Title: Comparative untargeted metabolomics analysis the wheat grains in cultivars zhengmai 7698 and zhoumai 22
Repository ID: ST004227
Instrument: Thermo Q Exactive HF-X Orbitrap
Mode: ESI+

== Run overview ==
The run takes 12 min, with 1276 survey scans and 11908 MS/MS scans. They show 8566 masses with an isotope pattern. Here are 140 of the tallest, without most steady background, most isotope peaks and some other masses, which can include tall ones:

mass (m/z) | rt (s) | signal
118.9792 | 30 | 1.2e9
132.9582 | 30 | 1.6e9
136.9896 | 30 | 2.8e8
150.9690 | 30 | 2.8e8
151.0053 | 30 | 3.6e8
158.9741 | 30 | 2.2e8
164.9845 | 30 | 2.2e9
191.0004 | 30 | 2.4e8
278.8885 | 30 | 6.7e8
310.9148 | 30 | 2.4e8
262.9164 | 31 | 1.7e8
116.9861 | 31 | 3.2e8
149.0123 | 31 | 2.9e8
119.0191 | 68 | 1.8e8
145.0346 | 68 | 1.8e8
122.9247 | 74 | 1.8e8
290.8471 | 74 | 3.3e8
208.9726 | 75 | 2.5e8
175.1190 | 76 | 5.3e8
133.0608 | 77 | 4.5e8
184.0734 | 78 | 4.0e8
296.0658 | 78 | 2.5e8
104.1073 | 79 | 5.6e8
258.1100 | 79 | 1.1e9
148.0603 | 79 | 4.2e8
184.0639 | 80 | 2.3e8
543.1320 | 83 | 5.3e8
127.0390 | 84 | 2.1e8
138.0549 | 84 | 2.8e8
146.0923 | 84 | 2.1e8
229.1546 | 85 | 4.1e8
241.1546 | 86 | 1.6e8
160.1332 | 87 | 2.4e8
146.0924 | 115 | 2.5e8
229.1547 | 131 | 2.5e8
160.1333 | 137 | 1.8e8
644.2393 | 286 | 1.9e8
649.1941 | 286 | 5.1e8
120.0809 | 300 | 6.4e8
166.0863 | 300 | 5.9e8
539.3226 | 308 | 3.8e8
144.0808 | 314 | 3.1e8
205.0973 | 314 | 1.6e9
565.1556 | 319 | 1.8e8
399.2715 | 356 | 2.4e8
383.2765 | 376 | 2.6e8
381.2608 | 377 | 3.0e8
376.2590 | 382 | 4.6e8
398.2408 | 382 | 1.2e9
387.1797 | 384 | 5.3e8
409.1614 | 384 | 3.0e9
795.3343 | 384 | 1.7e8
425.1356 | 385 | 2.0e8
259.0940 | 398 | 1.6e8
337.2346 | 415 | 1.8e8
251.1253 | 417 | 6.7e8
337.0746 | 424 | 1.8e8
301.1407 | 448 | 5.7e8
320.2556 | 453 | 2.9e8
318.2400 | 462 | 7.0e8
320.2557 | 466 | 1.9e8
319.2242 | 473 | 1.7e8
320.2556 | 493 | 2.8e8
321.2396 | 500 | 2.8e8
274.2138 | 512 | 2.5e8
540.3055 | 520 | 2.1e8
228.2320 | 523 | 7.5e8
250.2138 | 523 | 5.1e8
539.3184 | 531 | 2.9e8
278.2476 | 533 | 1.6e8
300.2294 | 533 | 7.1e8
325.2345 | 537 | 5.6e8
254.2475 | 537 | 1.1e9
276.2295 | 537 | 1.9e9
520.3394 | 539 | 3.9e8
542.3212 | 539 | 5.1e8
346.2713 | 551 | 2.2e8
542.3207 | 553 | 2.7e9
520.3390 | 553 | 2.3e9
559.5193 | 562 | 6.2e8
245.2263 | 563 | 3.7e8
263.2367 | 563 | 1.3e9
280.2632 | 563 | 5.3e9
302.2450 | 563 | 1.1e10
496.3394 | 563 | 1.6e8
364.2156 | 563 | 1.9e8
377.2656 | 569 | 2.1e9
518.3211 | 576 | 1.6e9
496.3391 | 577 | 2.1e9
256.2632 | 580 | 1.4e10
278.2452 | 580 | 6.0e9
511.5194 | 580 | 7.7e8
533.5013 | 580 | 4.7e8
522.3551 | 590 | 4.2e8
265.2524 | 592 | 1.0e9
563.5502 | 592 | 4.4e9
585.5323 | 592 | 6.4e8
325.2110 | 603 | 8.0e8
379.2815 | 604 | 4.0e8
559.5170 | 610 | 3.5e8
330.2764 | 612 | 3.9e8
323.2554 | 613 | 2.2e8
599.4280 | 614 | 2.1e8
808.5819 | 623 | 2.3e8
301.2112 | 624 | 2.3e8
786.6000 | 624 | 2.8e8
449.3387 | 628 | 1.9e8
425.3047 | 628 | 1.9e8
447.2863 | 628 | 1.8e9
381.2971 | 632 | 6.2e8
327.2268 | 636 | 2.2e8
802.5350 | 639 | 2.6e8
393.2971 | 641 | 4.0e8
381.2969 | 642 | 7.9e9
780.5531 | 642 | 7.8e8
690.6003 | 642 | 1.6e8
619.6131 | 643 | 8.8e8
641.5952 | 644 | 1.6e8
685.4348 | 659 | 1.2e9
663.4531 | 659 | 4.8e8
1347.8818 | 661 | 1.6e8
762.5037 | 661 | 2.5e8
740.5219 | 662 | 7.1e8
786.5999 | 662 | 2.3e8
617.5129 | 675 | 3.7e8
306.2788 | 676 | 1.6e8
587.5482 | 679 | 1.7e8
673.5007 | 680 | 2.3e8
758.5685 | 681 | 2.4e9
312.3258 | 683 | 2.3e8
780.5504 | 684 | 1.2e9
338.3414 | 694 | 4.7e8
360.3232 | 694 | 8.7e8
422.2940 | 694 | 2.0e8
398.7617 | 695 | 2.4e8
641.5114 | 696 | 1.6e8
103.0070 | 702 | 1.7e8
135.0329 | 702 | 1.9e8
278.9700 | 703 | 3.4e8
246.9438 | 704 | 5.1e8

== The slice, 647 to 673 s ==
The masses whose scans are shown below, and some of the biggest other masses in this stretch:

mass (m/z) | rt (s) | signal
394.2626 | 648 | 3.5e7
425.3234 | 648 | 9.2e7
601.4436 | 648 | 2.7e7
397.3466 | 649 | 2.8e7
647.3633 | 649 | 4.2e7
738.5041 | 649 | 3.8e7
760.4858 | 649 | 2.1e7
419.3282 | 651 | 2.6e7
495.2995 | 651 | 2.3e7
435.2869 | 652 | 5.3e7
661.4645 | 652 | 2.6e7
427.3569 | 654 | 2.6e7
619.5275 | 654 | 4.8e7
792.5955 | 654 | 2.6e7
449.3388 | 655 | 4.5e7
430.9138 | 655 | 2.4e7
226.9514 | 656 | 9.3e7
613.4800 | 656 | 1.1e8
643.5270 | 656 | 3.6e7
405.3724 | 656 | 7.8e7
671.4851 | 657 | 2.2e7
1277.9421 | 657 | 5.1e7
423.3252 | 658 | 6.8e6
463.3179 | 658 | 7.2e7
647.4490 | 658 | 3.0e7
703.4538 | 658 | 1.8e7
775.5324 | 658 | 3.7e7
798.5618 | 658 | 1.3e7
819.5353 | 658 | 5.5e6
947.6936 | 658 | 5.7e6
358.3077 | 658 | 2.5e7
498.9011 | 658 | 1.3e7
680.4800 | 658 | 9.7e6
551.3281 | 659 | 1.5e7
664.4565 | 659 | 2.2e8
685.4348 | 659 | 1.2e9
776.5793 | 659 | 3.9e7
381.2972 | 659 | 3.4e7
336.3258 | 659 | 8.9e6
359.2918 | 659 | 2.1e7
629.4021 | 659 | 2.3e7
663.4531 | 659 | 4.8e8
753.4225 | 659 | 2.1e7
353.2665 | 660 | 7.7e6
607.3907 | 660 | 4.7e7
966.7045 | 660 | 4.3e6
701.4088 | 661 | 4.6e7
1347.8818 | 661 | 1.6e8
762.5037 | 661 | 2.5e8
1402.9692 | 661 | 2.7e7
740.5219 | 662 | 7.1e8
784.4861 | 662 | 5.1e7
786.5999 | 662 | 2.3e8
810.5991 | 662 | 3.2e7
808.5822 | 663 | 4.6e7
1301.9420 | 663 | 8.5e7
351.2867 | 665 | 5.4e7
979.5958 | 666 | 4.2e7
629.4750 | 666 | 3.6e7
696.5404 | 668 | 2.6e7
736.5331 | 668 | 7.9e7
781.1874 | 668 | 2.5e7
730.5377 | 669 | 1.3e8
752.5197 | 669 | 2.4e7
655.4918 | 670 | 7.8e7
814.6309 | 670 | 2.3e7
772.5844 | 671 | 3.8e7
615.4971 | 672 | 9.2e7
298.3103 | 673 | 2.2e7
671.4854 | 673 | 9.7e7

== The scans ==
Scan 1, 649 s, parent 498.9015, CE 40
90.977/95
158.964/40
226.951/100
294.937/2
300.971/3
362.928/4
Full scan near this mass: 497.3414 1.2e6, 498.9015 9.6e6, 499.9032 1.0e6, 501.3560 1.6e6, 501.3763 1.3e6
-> Reads as salt cluster ion.

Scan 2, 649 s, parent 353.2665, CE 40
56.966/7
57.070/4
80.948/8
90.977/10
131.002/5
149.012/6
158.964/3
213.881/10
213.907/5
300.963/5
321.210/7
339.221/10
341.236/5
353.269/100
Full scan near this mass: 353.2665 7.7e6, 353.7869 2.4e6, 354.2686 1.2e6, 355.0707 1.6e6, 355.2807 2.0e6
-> Ion formula probably C19H38NaO4+.

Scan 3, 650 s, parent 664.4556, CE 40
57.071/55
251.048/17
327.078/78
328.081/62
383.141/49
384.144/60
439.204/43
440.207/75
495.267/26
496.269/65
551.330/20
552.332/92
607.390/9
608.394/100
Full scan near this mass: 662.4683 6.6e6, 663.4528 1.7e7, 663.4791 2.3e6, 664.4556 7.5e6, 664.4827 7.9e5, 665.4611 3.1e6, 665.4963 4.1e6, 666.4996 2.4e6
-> The ion is C42H64O4P+. What was isolated is the M+1 isotope of that ion.

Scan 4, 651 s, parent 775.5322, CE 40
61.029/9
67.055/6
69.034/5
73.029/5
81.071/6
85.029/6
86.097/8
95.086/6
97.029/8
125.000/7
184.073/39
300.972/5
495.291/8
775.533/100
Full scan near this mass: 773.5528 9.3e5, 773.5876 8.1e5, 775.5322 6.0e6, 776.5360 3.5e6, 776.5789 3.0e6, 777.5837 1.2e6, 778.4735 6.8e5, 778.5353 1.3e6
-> Low-mass fragments fit 97.029 C5H5O2+, 95.086 C7H11+, 86.097 C5H12N+, 85.029 C4H5O2+, 81.071 C6H9+, 73.029 C3H5O2+, 69.034 C4H5O+, 67.055 C5H7+, 61.029 C2H5O2+.

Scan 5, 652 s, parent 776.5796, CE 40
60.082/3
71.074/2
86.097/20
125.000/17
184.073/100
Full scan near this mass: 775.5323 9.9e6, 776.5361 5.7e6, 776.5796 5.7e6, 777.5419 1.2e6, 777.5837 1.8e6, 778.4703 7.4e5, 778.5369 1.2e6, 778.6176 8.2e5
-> Ion C42H83NO9P+, likely [M+H]+ of C42H82NO9P; structure open. Likely class: Glycerophospholipids.
Fragment ions:
- 86.097 C5H12N+
- 125.000 C2H6O4P+
- 184.073 C5H15NO4P+

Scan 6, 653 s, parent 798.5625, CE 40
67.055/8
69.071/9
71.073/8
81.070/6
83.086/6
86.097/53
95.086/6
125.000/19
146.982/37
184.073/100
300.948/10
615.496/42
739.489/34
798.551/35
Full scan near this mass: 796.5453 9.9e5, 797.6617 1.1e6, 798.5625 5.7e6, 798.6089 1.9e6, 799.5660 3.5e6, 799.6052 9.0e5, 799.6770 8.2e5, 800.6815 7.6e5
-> Appears at about the same time as scan 5, and together they fit one molecule, C42H82NO9P, as [M+H]+ there and [M+Na]+ here. From this scan alone: Losses from the precursor: C3H9N to 739.489. Low-mass fragments fit 95.086 C7H11+, 86.097 C5H12N+, 83.086 C6H11+, 81.070 C6H9+, 69.071 C5H9+, 67.055 C5H7+.

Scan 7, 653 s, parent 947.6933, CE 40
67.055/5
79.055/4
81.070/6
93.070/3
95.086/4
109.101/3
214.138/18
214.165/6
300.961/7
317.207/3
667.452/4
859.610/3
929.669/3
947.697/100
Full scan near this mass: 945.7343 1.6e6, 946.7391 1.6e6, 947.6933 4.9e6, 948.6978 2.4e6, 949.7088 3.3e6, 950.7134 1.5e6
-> Low-mass fragments fit 109.101 C8H13+, 95.086 C7H11+, 93.070 C7H9+, 81.070 C6H9+, 79.055 C6H7+, 67.055 C5H7+.

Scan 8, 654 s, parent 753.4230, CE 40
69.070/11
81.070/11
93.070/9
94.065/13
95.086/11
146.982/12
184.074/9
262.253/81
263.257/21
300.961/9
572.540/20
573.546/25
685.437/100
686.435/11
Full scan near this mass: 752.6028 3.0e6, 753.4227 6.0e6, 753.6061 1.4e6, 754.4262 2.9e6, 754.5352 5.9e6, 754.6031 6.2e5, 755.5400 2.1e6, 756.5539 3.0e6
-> Low-mass fragments fit 95.086 C7H11+, 94.065 C6H8N+, 93.070 C7H9+, 81.070 C6H9+, 69.070 C5H9+.

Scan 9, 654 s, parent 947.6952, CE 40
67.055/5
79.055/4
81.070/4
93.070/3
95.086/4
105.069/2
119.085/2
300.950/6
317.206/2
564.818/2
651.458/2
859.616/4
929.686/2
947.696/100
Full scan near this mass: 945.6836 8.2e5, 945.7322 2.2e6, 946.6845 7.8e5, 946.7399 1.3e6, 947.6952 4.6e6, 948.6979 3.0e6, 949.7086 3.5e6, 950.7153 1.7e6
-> Losses from the precursor: H2O to 929.686. Low-mass fragments fit 119.085 C9H11+, 105.069 C8H9+, 95.086 C7H11+, 93.070 C7H9+, 81.070 C6H9+, 79.055 C6H7+, 67.055 C5H7+.

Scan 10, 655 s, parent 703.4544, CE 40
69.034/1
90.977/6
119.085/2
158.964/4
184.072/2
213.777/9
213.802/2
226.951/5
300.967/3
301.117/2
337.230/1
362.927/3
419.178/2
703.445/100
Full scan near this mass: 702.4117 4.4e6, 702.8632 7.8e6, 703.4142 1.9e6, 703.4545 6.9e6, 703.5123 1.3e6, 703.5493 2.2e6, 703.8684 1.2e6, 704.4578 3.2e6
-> Low-mass fragments fit 69.034 C4H5O+. The spectrum may be mixed.

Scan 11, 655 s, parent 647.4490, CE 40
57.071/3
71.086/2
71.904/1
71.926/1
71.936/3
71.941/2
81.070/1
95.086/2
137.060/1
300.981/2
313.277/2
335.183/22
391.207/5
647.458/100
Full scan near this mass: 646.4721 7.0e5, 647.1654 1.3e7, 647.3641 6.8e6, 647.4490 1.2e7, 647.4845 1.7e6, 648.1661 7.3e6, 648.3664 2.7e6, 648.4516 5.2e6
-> Low-mass fragments fit 95.086 C7H11+, 81.070 C6H9+, 71.086 C5H11+, 57.071 C4H9+. The spectrum may be mixed.

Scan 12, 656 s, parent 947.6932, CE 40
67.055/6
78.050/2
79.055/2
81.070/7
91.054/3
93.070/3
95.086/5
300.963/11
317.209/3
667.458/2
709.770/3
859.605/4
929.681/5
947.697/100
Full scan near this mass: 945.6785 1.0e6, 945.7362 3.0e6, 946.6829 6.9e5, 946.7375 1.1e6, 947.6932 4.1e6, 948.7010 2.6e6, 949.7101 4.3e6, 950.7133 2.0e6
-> Low-mass fragments fit 95.086 C7H11+, 93.070 C7H9+, 91.054 C7H7+, 81.070 C6H9+, 79.055 C6H7+, 67.055 C5H7+.

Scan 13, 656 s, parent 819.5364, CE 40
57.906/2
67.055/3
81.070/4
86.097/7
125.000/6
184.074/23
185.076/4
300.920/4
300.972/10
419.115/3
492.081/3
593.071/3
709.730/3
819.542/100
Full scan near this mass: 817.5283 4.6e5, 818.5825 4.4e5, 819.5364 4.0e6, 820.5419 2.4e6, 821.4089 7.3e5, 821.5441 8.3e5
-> Low-mass fragments fit 86.097 C5H12N+, 81.070 C6H9+, 67.055 C5H7+.

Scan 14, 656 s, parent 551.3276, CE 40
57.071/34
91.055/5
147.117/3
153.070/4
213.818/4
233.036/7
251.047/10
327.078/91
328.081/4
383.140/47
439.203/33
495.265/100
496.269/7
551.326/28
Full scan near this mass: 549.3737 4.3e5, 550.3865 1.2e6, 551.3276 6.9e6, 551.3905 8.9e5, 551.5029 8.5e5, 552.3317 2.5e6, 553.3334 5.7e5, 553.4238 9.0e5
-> The ion is C34H48O4P+. Likely class: Organic phosphoric acids and derivatives.
Fragment ions:
- 57.071 C4H9+
- 91.055 C7H7+
- 153.070 C12H9+
- 233.036 C12H10O3P+
- 251.047 C12H12O4P+
- 327.078 C18H16O4P+
- 383.140 C22H24O4P+
- 439.203 C26H32O4P+
- 495.265 C30H40O4P+ (C4H8 lost)
- 551.326 precursor

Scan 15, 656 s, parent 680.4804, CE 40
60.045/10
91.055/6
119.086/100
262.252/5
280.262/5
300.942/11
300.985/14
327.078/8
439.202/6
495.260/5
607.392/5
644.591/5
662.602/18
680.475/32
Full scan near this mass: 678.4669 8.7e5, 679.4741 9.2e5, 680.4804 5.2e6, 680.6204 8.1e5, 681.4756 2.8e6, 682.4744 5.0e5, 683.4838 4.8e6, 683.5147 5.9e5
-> The ion is C42H67NO4P+. Another ion of the same compound would help confirm this.
Fragment ions:
- 91.055 C7H7+
- 119.086 C9H11+
- 327.078 C18H16O4P+
- 607.392 C38H56O4P+ (C4H11N lost)
- 680.475 precursor

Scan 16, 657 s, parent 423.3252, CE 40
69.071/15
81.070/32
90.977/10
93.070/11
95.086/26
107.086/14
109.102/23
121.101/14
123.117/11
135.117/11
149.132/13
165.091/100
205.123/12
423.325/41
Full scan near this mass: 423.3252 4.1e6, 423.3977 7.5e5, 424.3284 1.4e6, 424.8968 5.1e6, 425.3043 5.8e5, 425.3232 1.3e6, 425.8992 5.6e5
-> The ion is C29H43O2+. Likely class: Prenol lipids.
Fragment ions:
- 69.071 C5H9+
- 81.070 C6H9+
- 93.070 C7H9+
- 95.086 C7H11+
- 107.086 C8H11+
- 109.102 C8H13+
- 121.101 C9H13+
- 123.117 C9H15+
- 135.117 C10H15+
- 149.132 C11H17+
- 165.091 C10H13O2+
- 205.123 C13H17O2+
- 423.325 precursor

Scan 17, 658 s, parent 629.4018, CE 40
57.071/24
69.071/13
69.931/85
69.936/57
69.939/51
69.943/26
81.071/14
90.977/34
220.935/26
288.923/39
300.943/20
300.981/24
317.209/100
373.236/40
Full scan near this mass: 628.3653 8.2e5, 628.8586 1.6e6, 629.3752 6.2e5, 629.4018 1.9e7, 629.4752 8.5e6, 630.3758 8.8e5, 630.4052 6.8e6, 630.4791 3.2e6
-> Ion formula probably C35H58NaO8+.

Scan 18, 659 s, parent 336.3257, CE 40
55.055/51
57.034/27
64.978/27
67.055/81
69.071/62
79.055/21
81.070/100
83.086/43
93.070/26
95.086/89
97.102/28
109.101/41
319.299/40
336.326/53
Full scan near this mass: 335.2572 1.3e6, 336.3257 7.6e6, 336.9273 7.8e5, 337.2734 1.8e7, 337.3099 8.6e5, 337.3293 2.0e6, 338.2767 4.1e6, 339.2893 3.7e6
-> The ion is C22H42NO+.
Fragment ions:
- 55.055 C4H7+
- 57.034 C3H5O+
- 67.055 C5H7+
- 69.071 C5H9+
- 79.055 C6H7+
- 81.070 C6H9+
- 83.086 C6H11+
- 93.070 C7H9+
- 95.086 C7H11+
- 97.102 C7H13+
- 109.101 C8H13+
- 319.299 C22H39O+ (NH3 lost)
- 336.326 precursor

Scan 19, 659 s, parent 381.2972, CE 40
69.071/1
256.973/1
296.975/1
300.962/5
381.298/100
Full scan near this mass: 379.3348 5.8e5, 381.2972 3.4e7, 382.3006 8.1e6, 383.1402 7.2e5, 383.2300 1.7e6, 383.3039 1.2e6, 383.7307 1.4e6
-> The ion is C21H42NaO4+. Another ion of the same compound would help confirm this.

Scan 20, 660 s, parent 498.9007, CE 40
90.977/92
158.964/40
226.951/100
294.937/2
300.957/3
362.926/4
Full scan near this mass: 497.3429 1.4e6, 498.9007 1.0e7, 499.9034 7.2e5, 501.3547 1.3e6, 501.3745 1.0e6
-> Reads as salt cluster ion.

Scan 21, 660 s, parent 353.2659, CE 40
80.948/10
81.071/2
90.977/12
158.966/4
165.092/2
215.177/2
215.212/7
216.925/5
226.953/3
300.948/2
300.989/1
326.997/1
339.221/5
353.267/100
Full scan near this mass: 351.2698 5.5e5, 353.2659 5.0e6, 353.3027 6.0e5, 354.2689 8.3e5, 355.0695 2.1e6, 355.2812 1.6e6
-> Ion formula probably C19H38NaO4+. A better scan would help confirm this.

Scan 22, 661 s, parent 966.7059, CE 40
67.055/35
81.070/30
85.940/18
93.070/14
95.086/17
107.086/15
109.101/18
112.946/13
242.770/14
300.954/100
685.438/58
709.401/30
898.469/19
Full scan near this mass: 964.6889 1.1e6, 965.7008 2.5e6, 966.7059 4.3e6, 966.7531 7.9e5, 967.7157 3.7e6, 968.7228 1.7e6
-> Low-mass fragments fit 109.101 C8H13+, 107.086 C8H11+, 95.086 C7H11+, 93.070 C7H9+, 81.070 C6H9+, 67.055 C5H7+.

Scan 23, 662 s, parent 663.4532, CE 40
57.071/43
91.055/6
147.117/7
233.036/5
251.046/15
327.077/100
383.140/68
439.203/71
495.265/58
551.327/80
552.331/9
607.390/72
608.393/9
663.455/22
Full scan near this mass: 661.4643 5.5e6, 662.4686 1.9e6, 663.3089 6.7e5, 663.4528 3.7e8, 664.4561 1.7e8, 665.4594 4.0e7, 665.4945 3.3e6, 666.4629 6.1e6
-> Comes out with scan 15, and together they fit one molecule, C42H63O4P, as [M+NH4]+ there and [M+H]+ here. [M+H]+ of C42H63O4P. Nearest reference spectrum Tris(2,4-di-tert-butylphenyl)phosphate, CC(C)(C)c1ccc(OP(=O)(Oc2ccc(C(C)(C)C)cc2C(C)(C)C)Oc2ccc(C(C)(C)C)cc2C(C)(C)C)c(C(C)(C)C)c1; the fit is partial, so an isomer is as likely. Class: Organic phosphoric acids and derivatives.
Fragment ions:
- 327.077 C18H16O4P+
- 383.140 C22H24O4P+
- 439.203 C26H32O4P+
- 495.265 C30H40O4P+
- 551.327 C34H48O4P+
- 607.390 C38H56O4P+ (C4H8 lost)
- 663.455 precursor

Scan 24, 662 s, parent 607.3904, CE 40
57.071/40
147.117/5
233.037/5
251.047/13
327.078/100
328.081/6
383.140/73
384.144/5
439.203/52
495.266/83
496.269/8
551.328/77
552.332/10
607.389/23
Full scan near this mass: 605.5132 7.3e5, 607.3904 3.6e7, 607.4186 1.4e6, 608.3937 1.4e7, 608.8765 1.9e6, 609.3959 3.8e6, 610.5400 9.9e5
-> Comes out with scan 23, which has this ion among its fragments, so it may be a piece broken off in the ion source. Going by this scan only: Ion C38H56O4P+, likely [M+H]+ of C38H55O4P; structure open. Likely class: Organic phosphoric acids and derivatives.
Structure candidates for C38H55O4P [M+H]+, most likely first:
- CC(C)(C)c1ccc(OP(=O)(Oc2ccc(C(C)(C)C)cc2C(C)(C)C)Oc2ccc(C(C)(C)C)cc2C(C)(C)C)cc1 (in silico) (15%)
- (2-tert-butylphenyl) bis(2,4-ditert-butylphenyl) phosphate, CC(C)(C)c1ccc(OP(=O)(Oc2ccccc2C(C)(C)C)Oc2ccc(C(C)(C)C)cc2C(C)(C)C)c(C(C)(C)C)c1 (14%)
- none of these (71%)
Fragment ions:
- 57.071 C4H9+
- 147.117 C11H15+
- 233.037 C12H10O3P+
- 251.047 C12H12O4P+
- 327.078 C18H16O4P+
- 383.140 C22H24O4P+
- 439.203 C26H32O4P+
- 495.266 C30H40O4P+
- 551.328 C34H48O4P+ (C4H8 lost)
- 607.389 precursor

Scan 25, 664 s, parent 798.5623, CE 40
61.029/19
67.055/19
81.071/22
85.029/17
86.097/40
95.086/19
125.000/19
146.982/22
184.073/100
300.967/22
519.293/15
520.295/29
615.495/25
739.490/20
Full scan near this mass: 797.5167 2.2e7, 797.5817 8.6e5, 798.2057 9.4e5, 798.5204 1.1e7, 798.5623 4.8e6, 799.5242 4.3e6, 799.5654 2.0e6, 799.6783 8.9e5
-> Comes out with scan 5, and together they fit one molecule, C42H82NO9P, as [M+H]+ there and [M+Na]+ here. The ion is then C42H82NNaO9P+.
Fragment ions:
- 61.029 C2H5O2+
- 67.055 C5H7+
- 81.071 C6H9+
- 85.029 C4H5O2+
- 86.097 C5H12N+
- 95.086 C7H11+
- 146.982 C2H5NaO4P+
- 615.495 C37H68NaO5+
- 739.490 C39H73NaO9P+ (C3H9N lost)

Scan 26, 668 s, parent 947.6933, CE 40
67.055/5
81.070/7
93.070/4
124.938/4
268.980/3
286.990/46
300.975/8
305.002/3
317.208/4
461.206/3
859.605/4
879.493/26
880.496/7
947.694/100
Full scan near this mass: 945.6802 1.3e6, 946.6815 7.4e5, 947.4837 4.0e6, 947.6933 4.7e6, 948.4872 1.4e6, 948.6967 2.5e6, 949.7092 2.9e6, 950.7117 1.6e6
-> Low-mass fragments fit 93.070 C7H9+, 81.070 C6H9+, 67.055 C5H7+.

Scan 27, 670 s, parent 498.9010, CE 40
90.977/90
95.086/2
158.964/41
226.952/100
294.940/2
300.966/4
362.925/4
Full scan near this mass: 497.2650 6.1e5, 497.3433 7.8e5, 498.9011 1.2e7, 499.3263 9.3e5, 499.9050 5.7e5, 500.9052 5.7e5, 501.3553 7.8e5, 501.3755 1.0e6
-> Reads as salt cluster ion.

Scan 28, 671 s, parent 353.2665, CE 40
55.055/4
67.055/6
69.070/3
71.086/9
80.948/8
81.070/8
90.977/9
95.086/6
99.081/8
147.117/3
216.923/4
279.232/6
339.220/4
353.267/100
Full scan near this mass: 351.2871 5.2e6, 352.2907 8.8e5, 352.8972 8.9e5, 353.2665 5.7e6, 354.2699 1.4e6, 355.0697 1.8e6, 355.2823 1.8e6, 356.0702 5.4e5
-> Ion formula probably C19H38NaO4+. A better scan would help confirm this.
Fragment ions:
- 55.055 C4H7+
- 67.055 C5H7+
- 69.070 C5H9+
- 71.086 C5H11+
- 81.070 C6H9+
- 95.086 C7H11+
- 99.081 C6H11O+
- 147.117 C11H15+
- 279.232 C18H31O2+
- 353.267 precursor

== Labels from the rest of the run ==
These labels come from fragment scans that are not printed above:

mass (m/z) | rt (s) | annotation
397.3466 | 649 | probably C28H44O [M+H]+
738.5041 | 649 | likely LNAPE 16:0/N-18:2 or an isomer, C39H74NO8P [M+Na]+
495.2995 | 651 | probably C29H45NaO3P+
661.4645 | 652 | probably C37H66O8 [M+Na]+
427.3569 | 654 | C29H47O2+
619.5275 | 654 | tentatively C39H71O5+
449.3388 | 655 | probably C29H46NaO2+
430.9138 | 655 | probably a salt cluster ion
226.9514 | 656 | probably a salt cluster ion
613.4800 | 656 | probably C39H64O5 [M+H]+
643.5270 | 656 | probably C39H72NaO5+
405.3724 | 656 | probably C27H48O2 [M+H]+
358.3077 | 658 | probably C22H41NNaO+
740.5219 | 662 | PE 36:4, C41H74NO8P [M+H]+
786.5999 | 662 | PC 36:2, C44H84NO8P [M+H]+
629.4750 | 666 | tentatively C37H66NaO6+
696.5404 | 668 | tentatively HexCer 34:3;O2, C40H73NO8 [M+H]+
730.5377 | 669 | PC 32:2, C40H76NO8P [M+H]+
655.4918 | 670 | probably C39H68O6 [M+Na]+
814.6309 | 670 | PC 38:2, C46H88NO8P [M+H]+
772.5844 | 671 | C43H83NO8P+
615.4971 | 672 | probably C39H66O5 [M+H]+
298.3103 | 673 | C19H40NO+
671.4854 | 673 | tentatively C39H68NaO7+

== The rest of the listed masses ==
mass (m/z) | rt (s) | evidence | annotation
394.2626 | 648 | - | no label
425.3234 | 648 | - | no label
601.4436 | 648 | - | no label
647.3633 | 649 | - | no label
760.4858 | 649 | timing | probably [M+2Na-H]+ of the molecule that gives 738.5041 (likely LNAPE 16:0/N-18:2 or an isomer)
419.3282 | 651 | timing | probably [M+Na]+ of the molecule that gives 397.3466 (C28H44O)
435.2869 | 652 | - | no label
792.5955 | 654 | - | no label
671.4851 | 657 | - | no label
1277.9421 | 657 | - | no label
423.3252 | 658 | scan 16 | C29H43O2+
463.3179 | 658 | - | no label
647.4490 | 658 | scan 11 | no label
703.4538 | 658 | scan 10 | no label
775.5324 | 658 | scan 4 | no label
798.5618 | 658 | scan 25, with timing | probably [M+Na]+ of the molecule that gives 776.5793 (C42H82NO9P)
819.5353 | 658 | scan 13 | no label
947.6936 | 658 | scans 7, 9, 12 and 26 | no label
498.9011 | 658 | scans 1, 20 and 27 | probably a salt cluster ion
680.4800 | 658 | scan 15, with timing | probably [M+NH4]+ of the molecule that gives 663.4531 (tentatively Tris(2,4-di-tert-butylphenyl)phosphate or an isomer), usually a lab contaminant
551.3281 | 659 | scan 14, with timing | C34H48O4P+, probably an in-source fragment of the molecule that gives 663.4531 (tentatively Tris(2,4-di-tert-butylphenyl)phosphate or an isomer), usually a lab contaminant
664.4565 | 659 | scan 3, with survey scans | probably an isotope peak of 663.4531
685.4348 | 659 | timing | probably [M+Na]+ of the molecule that gives 663.4531 (tentatively Tris(2,4-di-tert-butylphenyl)phosphate or an isomer), usually a lab contaminant
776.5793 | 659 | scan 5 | probably C42H82NO9P [M+H]+
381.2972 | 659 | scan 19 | probably C21H42NaO4+
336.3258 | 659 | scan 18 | C22H42NO+
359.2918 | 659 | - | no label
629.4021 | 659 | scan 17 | tentatively C35H58NaO8+
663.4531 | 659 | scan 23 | tentatively Tris(2,4-di-tert-butylphenyl)phosphate or an isomer, C42H63O4P [M+H]+, usually a lab contaminant
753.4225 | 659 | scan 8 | no label
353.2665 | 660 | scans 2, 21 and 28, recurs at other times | tentatively C19H38NaO4+ (perhaps background, or a peak's tail)
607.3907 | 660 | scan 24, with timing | C38H56O4P+, probably an in-source fragment of the molecule that gives 663.4531 (tentatively Tris(2,4-di-tert-butylphenyl)phosphate or an isomer), usually a lab contaminant
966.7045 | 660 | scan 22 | no label
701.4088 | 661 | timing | probably [M+K]+ of the molecule that gives 663.4531 (tentatively Tris(2,4-di-tert-butylphenyl)phosphate or an isomer), usually a lab contaminant
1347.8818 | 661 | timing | probably [2M+Na]+ of the molecule that gives 663.4531 (tentatively Tris(2,4-di-tert-butylphenyl)phosphate or an isomer), usually a lab contaminant
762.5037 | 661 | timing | probably [M+Na]+ of the molecule that gives 740.5219 (PE 36:4)
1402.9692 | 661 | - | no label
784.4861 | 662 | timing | probably [M+2Na-H]+ of the molecule that gives 740.5219 (PE 36:4)
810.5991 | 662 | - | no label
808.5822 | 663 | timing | probably [M+Na]+ of the molecule that gives 786.5999 (PC 36:2)
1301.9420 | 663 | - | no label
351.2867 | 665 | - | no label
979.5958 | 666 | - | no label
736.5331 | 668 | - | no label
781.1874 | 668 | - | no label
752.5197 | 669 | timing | probably [M+Na]+ of the molecule that gives 730.5377 (PC 32:2)

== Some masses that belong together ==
- At 649 s, 2 masses probably come from one molecule, likely LNAPE 16:0/N-18:2 or an isomer (C39H74NO8P): 738.5041 [M+Na]+ and 760.4858 [M+2Na-H]+.
- At 649 s, 2 masses probably come from one molecule, C28H44O: 397.3466 [M+H]+ and 419.3282 [M+Na]+.
- At 659 s, 2 masses probably come from one molecule, C42H82NO9P: 776.5793 [M+H]+ and 798.5618 [M+Na]+.
- At 659 s, 7 masses probably come from one molecule, tentatively Tris(2,4-di-tert-butylphenyl)phosphate or an isomer (C42H63O4P), usually a lab contaminant: 663.4531 [M+H]+, 685.4348 [M+Na]+, 680.4800 [M+NH4]+, 701.4088 [M+K]+, 1347.8818 [2M+Na]+, 551.3281 fragment and 607.3907 fragment.
- At 662 s, 3 masses probably come from one molecule, PE 36:4 (C41H74NO8P): 740.5219 [M+H]+, 762.5037 [M+Na]+ and 784.4861 [M+2Na-H]+.
- At 662 s, 2 masses probably come from one molecule, PC 36:2 (C44H84NO8P): 786.5999 [M+H]+ and 808.5822 [M+Na]+.
- At 669 s, 2 masses probably come from one molecule, PC 32:2 (C40H76NO8P): 730.5377 [M+H]+ and 752.5197 [M+Na]+.